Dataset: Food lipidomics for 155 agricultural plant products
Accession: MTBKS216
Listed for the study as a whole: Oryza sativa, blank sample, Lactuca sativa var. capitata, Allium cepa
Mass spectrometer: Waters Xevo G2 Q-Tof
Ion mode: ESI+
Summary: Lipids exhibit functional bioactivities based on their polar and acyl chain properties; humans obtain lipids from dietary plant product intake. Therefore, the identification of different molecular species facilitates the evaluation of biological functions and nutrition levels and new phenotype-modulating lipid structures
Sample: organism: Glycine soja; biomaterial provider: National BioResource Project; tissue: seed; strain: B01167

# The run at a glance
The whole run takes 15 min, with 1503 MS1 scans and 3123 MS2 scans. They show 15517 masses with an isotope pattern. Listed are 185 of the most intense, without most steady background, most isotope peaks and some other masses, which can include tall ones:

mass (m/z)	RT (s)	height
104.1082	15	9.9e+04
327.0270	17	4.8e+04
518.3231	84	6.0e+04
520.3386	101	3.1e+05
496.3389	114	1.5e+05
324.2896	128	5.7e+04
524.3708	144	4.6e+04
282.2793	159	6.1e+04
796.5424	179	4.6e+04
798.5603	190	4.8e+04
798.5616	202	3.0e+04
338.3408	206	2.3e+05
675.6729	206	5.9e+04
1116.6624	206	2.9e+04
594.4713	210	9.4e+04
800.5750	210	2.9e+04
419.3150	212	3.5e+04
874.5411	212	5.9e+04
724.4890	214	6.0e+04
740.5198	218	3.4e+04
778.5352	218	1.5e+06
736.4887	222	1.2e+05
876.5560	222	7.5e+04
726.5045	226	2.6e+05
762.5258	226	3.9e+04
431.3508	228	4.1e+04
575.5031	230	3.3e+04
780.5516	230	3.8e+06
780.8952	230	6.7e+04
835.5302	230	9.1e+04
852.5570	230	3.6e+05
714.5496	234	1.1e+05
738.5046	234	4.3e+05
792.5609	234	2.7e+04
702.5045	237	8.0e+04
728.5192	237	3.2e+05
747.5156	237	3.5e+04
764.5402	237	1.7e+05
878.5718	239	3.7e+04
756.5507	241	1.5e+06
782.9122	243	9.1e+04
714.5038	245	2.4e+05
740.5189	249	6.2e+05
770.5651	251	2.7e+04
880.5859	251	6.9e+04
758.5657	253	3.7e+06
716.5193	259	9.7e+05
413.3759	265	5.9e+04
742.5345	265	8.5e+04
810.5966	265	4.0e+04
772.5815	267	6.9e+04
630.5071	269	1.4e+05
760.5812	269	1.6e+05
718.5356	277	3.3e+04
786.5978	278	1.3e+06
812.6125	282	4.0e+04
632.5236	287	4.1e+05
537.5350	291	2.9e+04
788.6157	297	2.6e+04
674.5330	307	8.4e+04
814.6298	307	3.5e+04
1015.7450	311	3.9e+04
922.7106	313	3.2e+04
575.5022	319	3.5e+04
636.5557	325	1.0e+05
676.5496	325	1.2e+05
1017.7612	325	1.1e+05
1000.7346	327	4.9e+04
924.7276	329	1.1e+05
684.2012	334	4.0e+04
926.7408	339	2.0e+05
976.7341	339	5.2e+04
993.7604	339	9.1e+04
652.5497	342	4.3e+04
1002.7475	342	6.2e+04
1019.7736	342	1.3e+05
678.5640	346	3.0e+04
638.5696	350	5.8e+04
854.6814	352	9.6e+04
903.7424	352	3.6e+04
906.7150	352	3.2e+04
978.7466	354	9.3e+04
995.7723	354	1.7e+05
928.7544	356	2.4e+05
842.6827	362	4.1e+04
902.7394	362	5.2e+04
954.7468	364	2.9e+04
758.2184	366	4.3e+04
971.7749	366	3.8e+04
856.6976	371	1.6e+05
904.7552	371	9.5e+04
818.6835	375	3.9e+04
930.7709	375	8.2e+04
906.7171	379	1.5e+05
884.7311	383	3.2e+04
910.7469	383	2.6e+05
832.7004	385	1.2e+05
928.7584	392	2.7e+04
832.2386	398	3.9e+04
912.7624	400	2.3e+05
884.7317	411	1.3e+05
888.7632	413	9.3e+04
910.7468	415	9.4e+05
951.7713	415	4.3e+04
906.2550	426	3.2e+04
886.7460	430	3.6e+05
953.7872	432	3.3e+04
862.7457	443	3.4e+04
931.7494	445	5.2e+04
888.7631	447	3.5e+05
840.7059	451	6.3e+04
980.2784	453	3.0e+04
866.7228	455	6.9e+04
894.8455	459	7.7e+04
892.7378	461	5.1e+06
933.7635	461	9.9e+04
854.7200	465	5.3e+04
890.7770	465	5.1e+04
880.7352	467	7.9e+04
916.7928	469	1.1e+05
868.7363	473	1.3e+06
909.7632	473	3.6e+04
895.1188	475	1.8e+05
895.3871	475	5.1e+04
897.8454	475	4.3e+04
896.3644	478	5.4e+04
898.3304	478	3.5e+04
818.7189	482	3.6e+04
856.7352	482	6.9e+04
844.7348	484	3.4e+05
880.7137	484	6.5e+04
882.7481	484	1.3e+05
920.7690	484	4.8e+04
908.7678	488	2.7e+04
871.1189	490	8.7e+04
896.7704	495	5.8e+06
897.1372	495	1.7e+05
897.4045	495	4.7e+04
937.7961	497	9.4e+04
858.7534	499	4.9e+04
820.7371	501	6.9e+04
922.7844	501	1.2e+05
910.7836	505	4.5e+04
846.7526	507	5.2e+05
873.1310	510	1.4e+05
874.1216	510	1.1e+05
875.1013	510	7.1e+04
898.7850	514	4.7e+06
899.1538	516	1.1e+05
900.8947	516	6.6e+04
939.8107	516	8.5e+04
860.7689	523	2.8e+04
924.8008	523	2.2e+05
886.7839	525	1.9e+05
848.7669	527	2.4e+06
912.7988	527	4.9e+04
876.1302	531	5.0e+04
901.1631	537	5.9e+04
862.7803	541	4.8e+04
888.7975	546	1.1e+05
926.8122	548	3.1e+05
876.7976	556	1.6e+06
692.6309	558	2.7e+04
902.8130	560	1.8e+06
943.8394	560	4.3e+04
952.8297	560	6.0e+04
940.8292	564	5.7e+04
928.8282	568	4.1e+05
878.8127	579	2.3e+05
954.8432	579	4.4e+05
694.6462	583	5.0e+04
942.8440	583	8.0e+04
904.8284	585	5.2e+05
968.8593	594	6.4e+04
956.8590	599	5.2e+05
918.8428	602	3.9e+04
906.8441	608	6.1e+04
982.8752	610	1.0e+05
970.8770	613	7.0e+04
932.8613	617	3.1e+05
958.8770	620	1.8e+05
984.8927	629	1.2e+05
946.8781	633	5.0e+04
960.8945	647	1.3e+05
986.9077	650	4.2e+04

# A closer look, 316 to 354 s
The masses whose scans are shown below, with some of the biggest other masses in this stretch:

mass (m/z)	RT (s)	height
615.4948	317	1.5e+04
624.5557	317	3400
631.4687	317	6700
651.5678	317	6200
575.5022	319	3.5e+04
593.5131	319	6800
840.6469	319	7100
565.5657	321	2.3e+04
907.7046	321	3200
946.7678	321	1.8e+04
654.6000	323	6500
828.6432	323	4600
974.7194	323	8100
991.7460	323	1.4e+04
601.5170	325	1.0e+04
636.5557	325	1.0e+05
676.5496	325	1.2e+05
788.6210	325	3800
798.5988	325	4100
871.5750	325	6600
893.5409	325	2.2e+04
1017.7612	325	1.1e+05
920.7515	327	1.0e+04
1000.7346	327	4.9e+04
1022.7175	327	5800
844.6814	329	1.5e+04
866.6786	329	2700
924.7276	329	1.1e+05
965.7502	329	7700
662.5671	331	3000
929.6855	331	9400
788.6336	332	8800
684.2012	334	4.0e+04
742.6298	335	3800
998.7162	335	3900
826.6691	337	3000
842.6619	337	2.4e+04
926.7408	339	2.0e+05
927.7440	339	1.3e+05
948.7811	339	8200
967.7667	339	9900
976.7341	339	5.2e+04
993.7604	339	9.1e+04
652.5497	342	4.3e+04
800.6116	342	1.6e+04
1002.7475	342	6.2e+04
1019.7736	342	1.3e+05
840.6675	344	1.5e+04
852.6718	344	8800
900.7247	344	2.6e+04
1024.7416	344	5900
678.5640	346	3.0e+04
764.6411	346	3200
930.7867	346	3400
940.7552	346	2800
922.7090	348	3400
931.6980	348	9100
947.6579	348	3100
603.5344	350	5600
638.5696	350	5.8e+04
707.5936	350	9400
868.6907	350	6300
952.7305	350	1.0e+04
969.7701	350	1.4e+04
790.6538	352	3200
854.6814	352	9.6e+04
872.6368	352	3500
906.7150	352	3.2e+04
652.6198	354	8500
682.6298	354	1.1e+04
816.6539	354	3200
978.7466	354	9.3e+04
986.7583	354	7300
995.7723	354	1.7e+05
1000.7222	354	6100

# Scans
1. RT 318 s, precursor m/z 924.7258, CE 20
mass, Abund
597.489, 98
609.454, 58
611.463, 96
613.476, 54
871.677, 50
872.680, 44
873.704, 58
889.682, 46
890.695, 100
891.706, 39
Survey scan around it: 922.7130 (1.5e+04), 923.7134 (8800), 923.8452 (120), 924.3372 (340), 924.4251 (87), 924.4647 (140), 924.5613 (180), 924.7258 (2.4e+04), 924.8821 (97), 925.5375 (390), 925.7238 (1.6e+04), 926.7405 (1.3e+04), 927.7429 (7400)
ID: The ion is C57H98NO8+. Class: Glycerolipids.
Annotated peaks:
597.489 C39H65O4+
609.454 C39H61O5+
872.680 C56H90NO6+
890.695 C56H92NO7+

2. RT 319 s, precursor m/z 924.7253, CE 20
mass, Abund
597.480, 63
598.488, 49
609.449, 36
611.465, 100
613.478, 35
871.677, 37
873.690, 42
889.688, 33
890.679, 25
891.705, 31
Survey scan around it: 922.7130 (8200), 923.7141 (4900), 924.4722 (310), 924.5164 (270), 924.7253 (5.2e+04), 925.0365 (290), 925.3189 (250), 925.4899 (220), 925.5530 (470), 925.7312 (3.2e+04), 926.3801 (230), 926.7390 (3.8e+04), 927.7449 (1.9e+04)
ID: The ion is C57H98NO8+. Class: Glycerolipids.
Annotated peaks:
598.488 C38H64NO4+
609.449 C39H61O5+
611.465 C39H63O5+
889.688 C57H93O7+ (loss of H2O + NH3)

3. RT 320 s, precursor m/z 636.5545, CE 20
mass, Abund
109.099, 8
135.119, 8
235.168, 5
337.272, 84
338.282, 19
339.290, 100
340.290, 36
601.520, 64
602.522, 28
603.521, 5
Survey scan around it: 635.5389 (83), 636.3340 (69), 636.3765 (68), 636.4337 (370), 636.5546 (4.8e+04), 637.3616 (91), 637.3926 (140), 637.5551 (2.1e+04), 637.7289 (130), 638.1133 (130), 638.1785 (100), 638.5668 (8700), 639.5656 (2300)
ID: The ion is C39H74NO5+. Class: Glycerolipids.
Annotated peaks:
337.272 C21H37O3+
339.290 C21H39O3+
601.520 C39H69O4+ (loss of H2O + NH3)

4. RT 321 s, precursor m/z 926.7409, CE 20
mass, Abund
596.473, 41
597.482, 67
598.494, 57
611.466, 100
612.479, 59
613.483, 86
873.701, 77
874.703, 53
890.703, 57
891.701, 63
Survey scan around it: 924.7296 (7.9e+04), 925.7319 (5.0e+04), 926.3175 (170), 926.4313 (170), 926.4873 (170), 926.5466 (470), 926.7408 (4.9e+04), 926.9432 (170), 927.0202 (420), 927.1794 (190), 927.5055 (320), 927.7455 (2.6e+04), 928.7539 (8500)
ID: The ion is C57H100NO8+. Class: Glycerolipids.
Annotated peaks:
596.473 C38H62NO4+
611.466 C39H63O5+
613.483 C39H65O5+
873.701 C57H93O6+ (loss of 2 H2O + NH3)
874.703 C56H92NO6+

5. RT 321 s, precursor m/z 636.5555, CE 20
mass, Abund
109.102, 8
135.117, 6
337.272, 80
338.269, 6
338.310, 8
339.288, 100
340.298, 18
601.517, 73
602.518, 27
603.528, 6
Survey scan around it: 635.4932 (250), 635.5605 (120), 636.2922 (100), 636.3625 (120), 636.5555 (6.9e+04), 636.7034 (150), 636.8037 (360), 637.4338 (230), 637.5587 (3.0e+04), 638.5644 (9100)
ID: The ion is C39H74NO5+. Class: Glycerolipids.
Annotated peaks:
109.102 C8H13+
135.117 C10H15+
338.269 C20H36NO3+
338.310 C21H40NO2+
339.288 C21H39O3+
601.517 C39H69O4+ (loss of H2O + NH3)

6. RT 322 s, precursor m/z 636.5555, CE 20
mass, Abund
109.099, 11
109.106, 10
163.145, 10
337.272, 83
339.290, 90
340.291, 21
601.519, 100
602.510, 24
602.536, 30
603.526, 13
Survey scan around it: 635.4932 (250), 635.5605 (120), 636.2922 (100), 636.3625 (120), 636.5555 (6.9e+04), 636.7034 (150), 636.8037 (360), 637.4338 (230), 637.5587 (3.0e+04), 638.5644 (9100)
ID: Lipid: DG 18:1_18:2 (C39H70O5, [M+NH4]+). Double-bond positions are not determined.
Annotated peaks:
339.290 C21H39O3+
601.519 C39H69O4+ (loss of H2O + NH3)

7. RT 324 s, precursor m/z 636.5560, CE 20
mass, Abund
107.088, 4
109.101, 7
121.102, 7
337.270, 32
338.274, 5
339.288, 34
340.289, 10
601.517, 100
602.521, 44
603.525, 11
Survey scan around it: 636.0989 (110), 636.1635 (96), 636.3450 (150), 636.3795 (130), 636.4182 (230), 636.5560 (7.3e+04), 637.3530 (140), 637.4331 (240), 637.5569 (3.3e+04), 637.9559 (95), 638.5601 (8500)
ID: The ion is C39H74NO5+. Class: Glycerolipids.
Annotated peaks:
109.101 C8H13+
121.102 C9H13+
339.288 C21H39O3+
601.517 C39H69O4+ (loss of H2O + NH3)

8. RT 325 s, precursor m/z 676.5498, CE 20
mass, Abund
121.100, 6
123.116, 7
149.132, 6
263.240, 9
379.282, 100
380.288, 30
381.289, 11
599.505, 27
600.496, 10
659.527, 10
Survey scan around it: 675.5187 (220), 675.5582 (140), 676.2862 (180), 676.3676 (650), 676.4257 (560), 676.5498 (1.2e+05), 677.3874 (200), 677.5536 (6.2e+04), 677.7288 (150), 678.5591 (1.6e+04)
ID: Ion formula probably C41H74NO6+. A better scan would help confirm this.

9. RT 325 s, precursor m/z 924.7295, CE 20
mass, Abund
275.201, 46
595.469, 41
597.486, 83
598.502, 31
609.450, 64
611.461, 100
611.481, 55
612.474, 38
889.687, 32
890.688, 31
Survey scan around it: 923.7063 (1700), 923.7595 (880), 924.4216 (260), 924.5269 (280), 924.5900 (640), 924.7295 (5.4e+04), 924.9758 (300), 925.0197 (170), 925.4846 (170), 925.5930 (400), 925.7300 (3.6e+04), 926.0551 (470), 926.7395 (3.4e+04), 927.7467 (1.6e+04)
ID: The ion is C57H98NO8+.
Annotated peaks:
275.201 C18H27O2+
597.486 C39H65O4+
598.502 C35H68NO6+
609.450 C39H61O5+
890.688 C56H92NO7+

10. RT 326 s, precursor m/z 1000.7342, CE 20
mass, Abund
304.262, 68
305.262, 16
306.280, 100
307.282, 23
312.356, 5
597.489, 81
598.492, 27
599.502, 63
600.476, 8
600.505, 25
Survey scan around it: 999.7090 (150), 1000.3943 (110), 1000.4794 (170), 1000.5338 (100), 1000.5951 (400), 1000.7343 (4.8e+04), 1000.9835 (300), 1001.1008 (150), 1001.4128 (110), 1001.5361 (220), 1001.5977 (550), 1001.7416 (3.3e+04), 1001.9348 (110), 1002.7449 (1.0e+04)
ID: Ion C59H103NO9P+, likely [M+H]+ of C59H102NO9P; structure open.
Annotated peaks:
306.280 C20H36NO+
Candidates for C59H102NO9P [M+H]+, with the chance of each:
CCC=CCC=CCC=CCCCCCCCC(=O)OC(COC(=O)CCCCCCCC=CCC=CCCCCC)COP(=O)(O)OCCNC(=O)CCCCCCCC=CCC=CCCCCC 12%
other 88%

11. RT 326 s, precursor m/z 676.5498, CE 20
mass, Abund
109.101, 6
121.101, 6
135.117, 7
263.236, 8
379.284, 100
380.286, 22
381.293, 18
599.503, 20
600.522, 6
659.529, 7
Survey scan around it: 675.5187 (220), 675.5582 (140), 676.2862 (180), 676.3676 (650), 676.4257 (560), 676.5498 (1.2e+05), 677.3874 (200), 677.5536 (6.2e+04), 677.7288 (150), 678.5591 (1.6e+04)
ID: Ion formula probably C41H74NO6+.
Annotated peaks:
109.101 C8H13+
121.101 C9H13+
135.117 C10H15+
263.236 C18H31O+
379.284 C23H39O4+
599.503 C39H67O4+ (loss of C2H7NO2)
600.522 C35H70NO6+ (loss of C6H4)
659.529 C41H71O6+ (loss of NH3)

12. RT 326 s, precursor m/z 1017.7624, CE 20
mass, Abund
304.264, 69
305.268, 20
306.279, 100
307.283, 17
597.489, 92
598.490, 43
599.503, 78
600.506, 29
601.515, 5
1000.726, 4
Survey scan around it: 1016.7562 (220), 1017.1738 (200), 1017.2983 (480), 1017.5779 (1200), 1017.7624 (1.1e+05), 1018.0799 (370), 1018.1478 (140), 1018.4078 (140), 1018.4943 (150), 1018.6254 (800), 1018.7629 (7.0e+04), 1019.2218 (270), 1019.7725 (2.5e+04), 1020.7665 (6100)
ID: Ion C59H106N2O9P+, likely [M+NH4]+ of C59H102NO9P; structure open.
Annotated peaks:
304.264 C20H34NO+
306.279 C20H36NO+
Candidates for C59H102NO9P [M+NH4]+, with the chance of each:
CCC=CCC=CCC=CCCCCCCCC(=O)OCC(COP(=O)(O)OCCNC(=O)CCCCCCCC=CCC=CCCCCC)OC(=O)CCCCCCCC=CCC=CCCCCC 23%
other 77%

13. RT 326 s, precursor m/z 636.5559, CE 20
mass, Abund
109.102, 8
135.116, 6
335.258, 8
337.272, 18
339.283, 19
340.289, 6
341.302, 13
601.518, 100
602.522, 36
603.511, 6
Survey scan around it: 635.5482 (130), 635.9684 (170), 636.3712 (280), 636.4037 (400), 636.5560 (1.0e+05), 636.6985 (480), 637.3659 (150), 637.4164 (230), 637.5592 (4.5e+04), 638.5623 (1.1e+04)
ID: The ion is C39H74NO5+. Class: Glycerolipids.
Annotated peaks:
109.102 C8H13+
335.258 C21H35O3+
601.518 C39H69O4+ (loss of H2O + NH3)

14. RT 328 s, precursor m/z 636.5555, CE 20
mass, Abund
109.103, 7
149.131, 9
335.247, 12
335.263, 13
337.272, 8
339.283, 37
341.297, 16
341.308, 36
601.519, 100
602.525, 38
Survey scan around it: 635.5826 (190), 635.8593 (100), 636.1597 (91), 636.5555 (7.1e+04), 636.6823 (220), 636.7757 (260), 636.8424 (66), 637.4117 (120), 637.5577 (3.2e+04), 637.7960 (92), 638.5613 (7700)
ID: [M+NH4]+ of DG 18:0_18:3, C39H70O5 (rule-based lipid annotation).
Annotated peaks:
109.103 C8H13+
341.308 C21H41O3+
601.519 C39H69O4+ (loss of H2O + NH3)

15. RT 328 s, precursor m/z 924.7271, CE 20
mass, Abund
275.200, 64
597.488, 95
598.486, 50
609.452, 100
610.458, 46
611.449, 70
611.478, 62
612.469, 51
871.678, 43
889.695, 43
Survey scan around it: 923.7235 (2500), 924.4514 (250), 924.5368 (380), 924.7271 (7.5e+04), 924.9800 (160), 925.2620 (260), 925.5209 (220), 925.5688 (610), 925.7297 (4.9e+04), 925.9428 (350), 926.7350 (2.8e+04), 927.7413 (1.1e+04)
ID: The ion is C57H98NO8+. Class: Glycerolipids.
Annotated peaks:
275.200 C18H27O2+
597.488 C39H65O4+
598.486 C38H64NO4+
609.452 C39H61O5+
611.449 C35H63O8+
612.469 C38H62NO5+
871.678 C57H91O6+ (loss of 2 H2O + NH3)
889.695 C57H93O7+ (loss of H2O + NH3)

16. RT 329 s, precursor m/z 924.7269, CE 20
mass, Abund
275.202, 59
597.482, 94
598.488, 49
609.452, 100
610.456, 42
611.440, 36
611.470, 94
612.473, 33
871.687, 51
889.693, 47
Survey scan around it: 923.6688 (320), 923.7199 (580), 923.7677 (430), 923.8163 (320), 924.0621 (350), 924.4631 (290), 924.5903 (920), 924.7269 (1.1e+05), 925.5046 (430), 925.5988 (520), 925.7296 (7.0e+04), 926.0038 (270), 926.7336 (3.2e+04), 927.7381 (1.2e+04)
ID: The ion is C57H98NO8+. Class: Glycerolipids.
Annotated peaks:
275.202 C18H27O2+
598.488 C38H64NO4+
609.452 C39H61O5+
611.470 C39H63O5+
871.687 C57H91O6+ (loss of 2 H2O + NH3)
889.693 C57H93O7+ (loss of H2O + NH3)

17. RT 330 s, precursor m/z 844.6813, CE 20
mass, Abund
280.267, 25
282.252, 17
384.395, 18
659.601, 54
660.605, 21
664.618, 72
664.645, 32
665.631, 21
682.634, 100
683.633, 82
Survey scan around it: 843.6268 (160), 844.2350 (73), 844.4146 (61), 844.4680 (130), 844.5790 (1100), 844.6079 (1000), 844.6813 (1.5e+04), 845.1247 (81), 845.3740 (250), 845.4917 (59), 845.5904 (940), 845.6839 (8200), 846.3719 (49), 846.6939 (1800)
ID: Ion C48H94NO10+, likely [M+H]+ of C48H93NO10; structure open.
Annotated peaks:
280.267 C18H34NO+
664.645 C46H82NO+
665.631 C46H81O2+
682.634 C42H84NO5+
683.633 C46H83O3+

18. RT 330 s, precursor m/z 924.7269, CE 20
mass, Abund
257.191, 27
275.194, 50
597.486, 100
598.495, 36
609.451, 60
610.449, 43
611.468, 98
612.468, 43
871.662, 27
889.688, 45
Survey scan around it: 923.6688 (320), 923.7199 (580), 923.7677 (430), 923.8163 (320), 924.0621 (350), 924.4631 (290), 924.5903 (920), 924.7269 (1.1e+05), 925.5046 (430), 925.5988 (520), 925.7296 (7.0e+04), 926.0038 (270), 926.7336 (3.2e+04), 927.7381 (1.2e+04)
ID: The ion is C57H98NO8+. Class: Glycerolipids.
Annotated peaks:
257.191 C18H25O+
597.486 C39H65O4+
609.451 C39H61O5+
610.449 C38H60NO5+
611.468 C39H63O5+
889.688 C57H93O7+ (loss of H2O + NH3)

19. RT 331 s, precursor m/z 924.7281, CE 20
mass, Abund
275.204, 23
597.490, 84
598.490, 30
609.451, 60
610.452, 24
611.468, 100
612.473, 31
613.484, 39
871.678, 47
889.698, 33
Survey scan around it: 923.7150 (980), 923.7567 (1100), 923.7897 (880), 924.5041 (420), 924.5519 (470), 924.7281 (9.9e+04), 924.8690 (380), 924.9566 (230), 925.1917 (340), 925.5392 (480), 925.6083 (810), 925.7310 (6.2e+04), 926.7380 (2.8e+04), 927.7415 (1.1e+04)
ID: The ion is C57H98NO8+. Class: Glycerolipids.
Annotated peaks:
275.204 C18H27O2+
597.490 C39H65O4+
609.451 C39H61O5+
610.452 C38H60NO5+
611.468 C39H63O5+
613.484 C39H65O5+
871.678 C57H91O6+ (loss of 2 H2O + NH3)
889.698 C57H93O7+ (loss of H2O + NH3)

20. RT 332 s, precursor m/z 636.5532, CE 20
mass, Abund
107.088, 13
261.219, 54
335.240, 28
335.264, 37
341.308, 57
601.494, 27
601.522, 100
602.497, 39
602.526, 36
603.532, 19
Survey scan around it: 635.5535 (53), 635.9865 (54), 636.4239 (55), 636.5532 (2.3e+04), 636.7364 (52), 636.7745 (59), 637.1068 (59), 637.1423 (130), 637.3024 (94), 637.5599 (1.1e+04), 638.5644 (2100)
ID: The ion is C39H74NO5+.
Annotated peaks:
335.240 C24H31O+
341.308 C21H41O3+
601.522 C39H69O4+ (loss of H2O + NH3)

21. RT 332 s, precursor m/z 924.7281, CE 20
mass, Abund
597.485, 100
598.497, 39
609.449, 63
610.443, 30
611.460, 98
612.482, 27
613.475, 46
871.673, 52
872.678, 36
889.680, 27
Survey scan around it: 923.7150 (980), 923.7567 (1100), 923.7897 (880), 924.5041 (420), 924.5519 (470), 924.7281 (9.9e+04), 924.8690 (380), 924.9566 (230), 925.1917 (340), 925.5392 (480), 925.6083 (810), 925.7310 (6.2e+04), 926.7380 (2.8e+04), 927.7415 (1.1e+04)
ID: The ion is C57H98NO8+. Class: Glycerolipids.
Annotated peaks:
597.485 C39H65O4+
609.449 C39H61O5+
611.460 C35H63O8+
612.482 C35H66NO7+
613.475 C35H65O8+
872.678 C56H90NO6+

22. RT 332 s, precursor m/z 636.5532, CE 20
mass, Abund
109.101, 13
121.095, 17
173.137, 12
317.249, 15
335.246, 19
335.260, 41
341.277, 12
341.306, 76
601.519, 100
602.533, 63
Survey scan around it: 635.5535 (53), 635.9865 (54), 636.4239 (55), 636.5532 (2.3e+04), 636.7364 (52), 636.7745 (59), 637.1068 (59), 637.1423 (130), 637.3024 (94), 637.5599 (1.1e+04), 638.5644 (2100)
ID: DG 18:0_18:3, C39H70O5, [M+NH4]+; diacylglycerol by its class-specific fragments.
Annotated peaks:
109.101 C8H13+
317.249 C21H33O2+
335.260 C21H35O3+
341.306 C21H41O3+
601.519 C39H69O4+ (loss of H2O + NH3)

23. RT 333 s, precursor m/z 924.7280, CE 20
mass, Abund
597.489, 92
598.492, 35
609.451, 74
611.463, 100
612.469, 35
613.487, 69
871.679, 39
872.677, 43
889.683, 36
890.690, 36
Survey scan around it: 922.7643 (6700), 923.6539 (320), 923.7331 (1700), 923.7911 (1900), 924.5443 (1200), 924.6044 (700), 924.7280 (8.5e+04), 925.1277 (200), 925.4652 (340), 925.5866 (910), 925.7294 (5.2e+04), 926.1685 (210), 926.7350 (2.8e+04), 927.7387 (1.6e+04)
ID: The ion is C57H98NO8+. Class: Glycerolipids.
Annotated peaks:
597.489 C39H65O4+
609.451 C39H61O5+
613.487 C39H65O5+
871.679 C57H91O6+ (loss of 2 H2O + NH3)
872.677 C56H90NO6+
890.690 C56H92NO7+

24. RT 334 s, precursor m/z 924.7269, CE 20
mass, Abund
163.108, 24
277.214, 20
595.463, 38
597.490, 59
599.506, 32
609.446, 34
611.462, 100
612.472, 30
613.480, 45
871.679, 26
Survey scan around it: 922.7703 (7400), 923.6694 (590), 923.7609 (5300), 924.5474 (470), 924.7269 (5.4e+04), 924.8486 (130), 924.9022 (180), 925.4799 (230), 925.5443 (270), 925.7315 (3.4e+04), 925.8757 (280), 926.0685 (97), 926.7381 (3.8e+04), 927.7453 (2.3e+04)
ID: Ion formula probably C57H98NO8+.
Annotated peaks:
597.490 C39H65O4+
599.506 C39H67O4+
613.480 C39H65O5+
871.679 C57H91O6+ (loss of 2 H2O + NH3)

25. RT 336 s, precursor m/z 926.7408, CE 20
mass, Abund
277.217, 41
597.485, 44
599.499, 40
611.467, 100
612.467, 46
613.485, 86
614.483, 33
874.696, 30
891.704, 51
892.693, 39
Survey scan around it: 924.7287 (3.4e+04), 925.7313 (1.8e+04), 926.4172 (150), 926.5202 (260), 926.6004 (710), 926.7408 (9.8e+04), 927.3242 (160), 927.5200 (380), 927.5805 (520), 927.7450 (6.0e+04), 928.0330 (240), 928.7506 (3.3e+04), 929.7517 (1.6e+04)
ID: The ion is C57H100NO8+. Class: Glycerolipids.
Annotated peaks:
277.217 C18H29O2+
611.467 C39H63O5+
612.467 C38H62NO5+
613.485 C39H65O5+
614.483 C38H64NO5+
874.696 C56H92NO6+
891.704 C57H95O7+ (loss of H2O + NH3)

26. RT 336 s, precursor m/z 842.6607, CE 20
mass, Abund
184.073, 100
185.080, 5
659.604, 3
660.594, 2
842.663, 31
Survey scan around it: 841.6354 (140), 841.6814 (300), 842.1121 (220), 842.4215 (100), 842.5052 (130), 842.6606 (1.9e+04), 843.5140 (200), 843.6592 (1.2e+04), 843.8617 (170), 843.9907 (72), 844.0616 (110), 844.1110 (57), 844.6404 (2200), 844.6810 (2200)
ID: Lipid: PC 40:2 (C48H92NO8P, [M+H]+). Sum composition; the individual chains are not resolved.
Annotated peaks:
184.073 C5H15NO4P+
842.663 C48H93NO8P+ precursor

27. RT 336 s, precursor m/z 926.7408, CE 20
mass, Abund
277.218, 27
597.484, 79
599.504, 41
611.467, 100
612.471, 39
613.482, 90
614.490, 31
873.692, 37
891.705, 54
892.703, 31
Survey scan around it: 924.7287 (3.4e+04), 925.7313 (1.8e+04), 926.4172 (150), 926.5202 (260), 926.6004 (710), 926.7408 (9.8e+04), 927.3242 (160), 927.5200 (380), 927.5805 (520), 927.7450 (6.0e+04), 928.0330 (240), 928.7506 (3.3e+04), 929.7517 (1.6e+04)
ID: The ion is C57H100NO8+.
Annotated peaks:
277.218 C18H29O2+
599.504 C39H67O4+
611.467 C39H63O5+
613.482 C39H65O5+
891.705 C57H95O7+ (loss of H2O + NH3)
892.703 C56H94NO7+

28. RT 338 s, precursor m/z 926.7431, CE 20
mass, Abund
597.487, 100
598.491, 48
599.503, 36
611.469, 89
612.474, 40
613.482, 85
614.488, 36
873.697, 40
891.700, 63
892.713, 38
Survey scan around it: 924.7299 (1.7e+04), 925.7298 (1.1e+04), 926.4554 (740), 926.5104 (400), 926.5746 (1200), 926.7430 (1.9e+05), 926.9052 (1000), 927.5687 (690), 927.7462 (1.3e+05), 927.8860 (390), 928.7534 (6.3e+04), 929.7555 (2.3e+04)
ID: The ion is C57H100NO8+. Class: Glycerolipids.
Annotated peaks:
597.487 C39H65O4+
599.503 C39H67O4+
611.469 C39H63O5+
613.482 C39H65O5+
873.697 C57H93O6+ (loss of 2 H2O + NH3)
892.713 C56H94NO7+

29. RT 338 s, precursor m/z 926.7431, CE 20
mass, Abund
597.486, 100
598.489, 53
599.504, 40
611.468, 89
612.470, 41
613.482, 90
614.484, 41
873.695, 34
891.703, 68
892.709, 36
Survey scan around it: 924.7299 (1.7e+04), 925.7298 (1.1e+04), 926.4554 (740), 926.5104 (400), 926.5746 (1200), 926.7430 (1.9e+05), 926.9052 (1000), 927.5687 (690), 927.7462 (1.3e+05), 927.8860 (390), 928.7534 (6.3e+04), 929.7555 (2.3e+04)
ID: The ion is C57H100NO8+. Class: Glycerolipids.
Annotated peaks:
597.486 C39H65O4+
598.489 C38H64NO4+
599.504 C39H67O4+
611.468 C39H63O5+
613.482 C39H65O5+
873.695 C57H93O6+ (loss of 2 H2O + NH3)
892.709 C56H94NO7+

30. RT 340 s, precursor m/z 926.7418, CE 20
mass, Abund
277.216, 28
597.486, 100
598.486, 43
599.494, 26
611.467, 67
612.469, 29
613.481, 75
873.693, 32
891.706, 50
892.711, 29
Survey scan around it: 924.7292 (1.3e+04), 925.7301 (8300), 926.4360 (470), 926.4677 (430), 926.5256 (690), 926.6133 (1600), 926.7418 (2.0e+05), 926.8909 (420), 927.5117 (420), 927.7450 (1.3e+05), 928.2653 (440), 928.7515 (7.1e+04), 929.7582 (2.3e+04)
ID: The ion is C57H100NO8+. Class: Glycerolipids.
Annotated peaks:
277.216 C18H29O2+
597.486 C39H65O4+
599.494 C35H67O7+
611.467 C39H63O5+
613.481 C39H65O5+
873.693 C57H93O6+ (loss of 2 H2O + NH3)
891.706 C57H95O7+ (loss of H2O + NH3)
892.711 C56H94NO7+

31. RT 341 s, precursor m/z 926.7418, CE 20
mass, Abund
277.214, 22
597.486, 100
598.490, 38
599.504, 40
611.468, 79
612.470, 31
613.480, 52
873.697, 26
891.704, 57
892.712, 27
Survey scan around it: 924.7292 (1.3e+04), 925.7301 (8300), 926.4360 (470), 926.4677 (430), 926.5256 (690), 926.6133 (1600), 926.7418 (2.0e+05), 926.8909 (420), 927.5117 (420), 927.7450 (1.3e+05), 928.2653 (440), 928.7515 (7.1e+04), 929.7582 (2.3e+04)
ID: The ion is C57H100NO8+. Class: Glycerolipids.
Annotated peaks:
597.486 C39H65O4+
599.504 C39H67O4+
611.468 C39H63O5+
613.480 C39H65O5+
873.697 C57H93O6+ (loss of 2 H2O + NH3)
891.704 C57H95O7+ (loss of H2O + NH3)
892.712 C56H94NO7+

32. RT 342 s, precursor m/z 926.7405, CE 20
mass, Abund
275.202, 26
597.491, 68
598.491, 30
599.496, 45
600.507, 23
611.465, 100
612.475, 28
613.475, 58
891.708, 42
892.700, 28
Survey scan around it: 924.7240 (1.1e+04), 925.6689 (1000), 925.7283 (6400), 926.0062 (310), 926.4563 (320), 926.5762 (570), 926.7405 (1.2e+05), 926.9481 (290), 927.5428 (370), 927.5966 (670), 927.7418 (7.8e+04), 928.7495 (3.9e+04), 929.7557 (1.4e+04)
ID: The ion is C57H100NO8+.
Annotated peaks:
275.202 C18H27O2+
597.491 C39H65O4+
598.491 C38H64NO4+
599.496 C35H67O7+
600.507 C38H66NO4+
611.465 C39H63O5+
613.475 C35H65O8+
891.708 C57H95O7+ (loss of H2O + NH3)
892.700 C56H94NO7+

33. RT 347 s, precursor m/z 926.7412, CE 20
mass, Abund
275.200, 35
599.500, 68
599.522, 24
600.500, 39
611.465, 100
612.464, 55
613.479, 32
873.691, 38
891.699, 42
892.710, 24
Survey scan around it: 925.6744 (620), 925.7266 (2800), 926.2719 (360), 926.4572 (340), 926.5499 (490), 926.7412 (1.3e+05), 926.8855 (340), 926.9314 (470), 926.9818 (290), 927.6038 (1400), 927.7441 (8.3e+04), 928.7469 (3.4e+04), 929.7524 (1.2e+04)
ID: The ion is C57H100NO8+. Class: Glycerolipids.
Annotated peaks:
275.200 C18H27O2+
600.500 C38H66NO4+
611.465 C39H63O5+
612.464 C38H62NO5+
892.710 C56H94NO7+

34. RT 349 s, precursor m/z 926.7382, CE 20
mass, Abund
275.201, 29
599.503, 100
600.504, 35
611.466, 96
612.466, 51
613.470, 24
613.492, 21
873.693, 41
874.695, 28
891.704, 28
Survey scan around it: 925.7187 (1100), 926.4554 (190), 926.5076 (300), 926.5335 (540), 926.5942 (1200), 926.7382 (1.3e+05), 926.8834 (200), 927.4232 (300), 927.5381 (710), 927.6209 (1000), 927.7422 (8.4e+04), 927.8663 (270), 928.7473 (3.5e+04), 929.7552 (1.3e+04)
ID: The ion is C57H100NO8+. Class: Glycerolipids.
Annotated peaks:
275.201 C18H27O2+
599.503 C39H67O4+
611.466 C39H63O5+
612.466 C38H62NO5+
873.693 C57H93O6+ (loss of 2 H2O + NH3)
874.695 C56H92NO6+
891.704 C57H95O7+ (loss of H2O + NH3)

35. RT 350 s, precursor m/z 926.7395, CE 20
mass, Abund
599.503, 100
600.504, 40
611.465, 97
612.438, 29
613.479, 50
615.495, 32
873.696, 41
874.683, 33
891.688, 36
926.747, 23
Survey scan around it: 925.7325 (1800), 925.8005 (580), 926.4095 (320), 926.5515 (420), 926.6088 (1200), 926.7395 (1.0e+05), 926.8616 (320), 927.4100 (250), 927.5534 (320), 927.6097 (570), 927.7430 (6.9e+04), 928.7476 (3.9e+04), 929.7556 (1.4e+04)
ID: Ion formula probably C57H100NO8+. Class: Glycerolipids. A better scan would help confirm this.
Annotated peaks:
599.503 C39H67O4+
611.465 C39H63O5+
873.696 C57H93O6+ (loss of 2 H2O + NH3)
926.747 C57H100NO8+ precursor

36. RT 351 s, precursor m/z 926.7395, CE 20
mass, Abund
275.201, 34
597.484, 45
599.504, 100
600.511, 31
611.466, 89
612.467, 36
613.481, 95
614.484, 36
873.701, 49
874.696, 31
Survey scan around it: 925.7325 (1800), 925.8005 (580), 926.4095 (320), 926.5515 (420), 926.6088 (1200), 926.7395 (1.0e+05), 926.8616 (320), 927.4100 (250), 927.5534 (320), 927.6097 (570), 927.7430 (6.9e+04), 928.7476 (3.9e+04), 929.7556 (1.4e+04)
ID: Ion formula probably C57H100NO8+. Class: Glycerolipids. A better scan would help confirm this.
Annotated peaks:
275.201 C18H27O2+
599.504 C39H67O4+
611.466 C39H63O5+
613.481 C39H65O5+
873.701 C57H93O6+ (loss of 2 H2O + NH3)
874.696 C56H92NO6+

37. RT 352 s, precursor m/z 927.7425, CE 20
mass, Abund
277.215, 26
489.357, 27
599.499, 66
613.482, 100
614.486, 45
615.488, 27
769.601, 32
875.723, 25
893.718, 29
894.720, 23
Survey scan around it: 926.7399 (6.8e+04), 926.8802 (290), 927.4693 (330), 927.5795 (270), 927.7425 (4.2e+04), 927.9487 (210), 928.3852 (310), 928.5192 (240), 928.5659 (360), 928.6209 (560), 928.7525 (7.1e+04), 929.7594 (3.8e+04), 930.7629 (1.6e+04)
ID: The ion is C57H100NO8+. Class: Glycerolipids. What was isolated is the M+1 isotope of that ion.

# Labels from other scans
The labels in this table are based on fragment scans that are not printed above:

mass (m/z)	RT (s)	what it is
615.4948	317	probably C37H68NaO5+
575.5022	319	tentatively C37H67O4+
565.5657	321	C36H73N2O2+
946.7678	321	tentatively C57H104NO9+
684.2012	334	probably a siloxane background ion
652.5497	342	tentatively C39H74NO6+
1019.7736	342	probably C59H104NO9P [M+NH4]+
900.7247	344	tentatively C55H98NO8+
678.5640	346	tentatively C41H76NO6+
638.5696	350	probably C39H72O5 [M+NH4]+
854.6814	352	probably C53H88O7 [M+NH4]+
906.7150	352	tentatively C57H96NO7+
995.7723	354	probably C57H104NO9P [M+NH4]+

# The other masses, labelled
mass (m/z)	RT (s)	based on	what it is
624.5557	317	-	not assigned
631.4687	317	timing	probably [M+K]+ of the molecule that gives 615.4948 (C37H68O5)
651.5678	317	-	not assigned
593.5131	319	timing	probably [M+H]+ of the molecule that gives 615.4948 (C37H68O5)
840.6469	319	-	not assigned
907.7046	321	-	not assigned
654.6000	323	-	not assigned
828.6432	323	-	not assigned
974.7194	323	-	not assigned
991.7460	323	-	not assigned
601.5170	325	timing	probably [M+H-H2O]+ of the molecule that gives 636.5557 (DG 18:1_18:2)
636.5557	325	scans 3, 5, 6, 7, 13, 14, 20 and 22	DG 18:1_18:2, C39H70O5 [M+NH4]+
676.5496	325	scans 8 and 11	tentatively C41H74NO6+
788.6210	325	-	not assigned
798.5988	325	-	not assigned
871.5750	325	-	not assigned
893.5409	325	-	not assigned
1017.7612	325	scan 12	probably C59H102NO9P [M+NH4]+
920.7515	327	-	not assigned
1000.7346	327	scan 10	probably C59H102NO9P [M+H]+
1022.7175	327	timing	probably [M+Na]+ of the molecule that gives 1000.7346 (C59H102NO9P)
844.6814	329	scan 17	probably C48H93NO10 [M+H]+
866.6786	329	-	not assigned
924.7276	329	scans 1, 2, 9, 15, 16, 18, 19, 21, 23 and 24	C57H98NO8+
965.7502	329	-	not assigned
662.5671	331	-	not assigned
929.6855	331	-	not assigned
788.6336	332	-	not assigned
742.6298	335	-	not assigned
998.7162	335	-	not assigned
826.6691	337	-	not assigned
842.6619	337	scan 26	PC 40:2, C48H92NO8P [M+H]+
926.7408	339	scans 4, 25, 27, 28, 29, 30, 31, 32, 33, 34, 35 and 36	C57H100NO8+
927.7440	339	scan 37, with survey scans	probably an isotope peak of 926.7408
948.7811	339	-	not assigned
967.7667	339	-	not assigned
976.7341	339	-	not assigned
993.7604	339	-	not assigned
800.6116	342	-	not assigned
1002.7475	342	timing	probably [M+H]+ of the molecule that gives 1019.7736 (C59H104NO9P)
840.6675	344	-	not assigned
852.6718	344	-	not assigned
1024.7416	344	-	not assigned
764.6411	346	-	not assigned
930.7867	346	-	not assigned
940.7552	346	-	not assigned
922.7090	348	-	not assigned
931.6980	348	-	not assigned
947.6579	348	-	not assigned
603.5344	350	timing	probably [M+H-H2O]+ of the molecule that gives 638.5696 (C39H72O5)
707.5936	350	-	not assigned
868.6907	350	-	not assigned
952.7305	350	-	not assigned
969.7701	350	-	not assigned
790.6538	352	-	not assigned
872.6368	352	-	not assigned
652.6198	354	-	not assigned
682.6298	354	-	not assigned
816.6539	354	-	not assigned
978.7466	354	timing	probably [M+H]+ of the molecule that gives 995.7723 (C57H104NO9P)
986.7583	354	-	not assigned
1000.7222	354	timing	probably [M+Na]+ of the molecule that gives 995.7723 (C57H104NO9P)

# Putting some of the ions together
- At 317 s, 3 masses probably come from one molecule, C37H68O5: 615.4948 [M+Na]+, 593.5131 [M+H]+ and 631.4687 [M+K]+.
- At 325 s, 2 masses probably come from one molecule, DG 18:1_18:2 (C39H70O5): 636.5557 [M+NH4]+ and 601.5170 [M+H-H2O]+.
- At 327 s, 2 masses probably come from one molecule, C59H102NO9P: 1000.7346 [M+H]+ and 1022.7175 [M+Na]+.
- At 342 s, 2 masses probably come from one molecule, C59H104NO9P: 1019.7736 [M+NH4]+ and 1002.7475 [M+H]+.
- At 350 s, 2 masses probably come from one molecule, C39H72O5: 638.5696 [M+NH4]+ and 603.5344 [M+H-H2O]+.
- At 354 s, 3 masses probably come from one molecule, C57H104NO9P: 995.7723 [M+NH4]+, 978.7466 [M+H]+ and 1000.7222 [M+Na]+.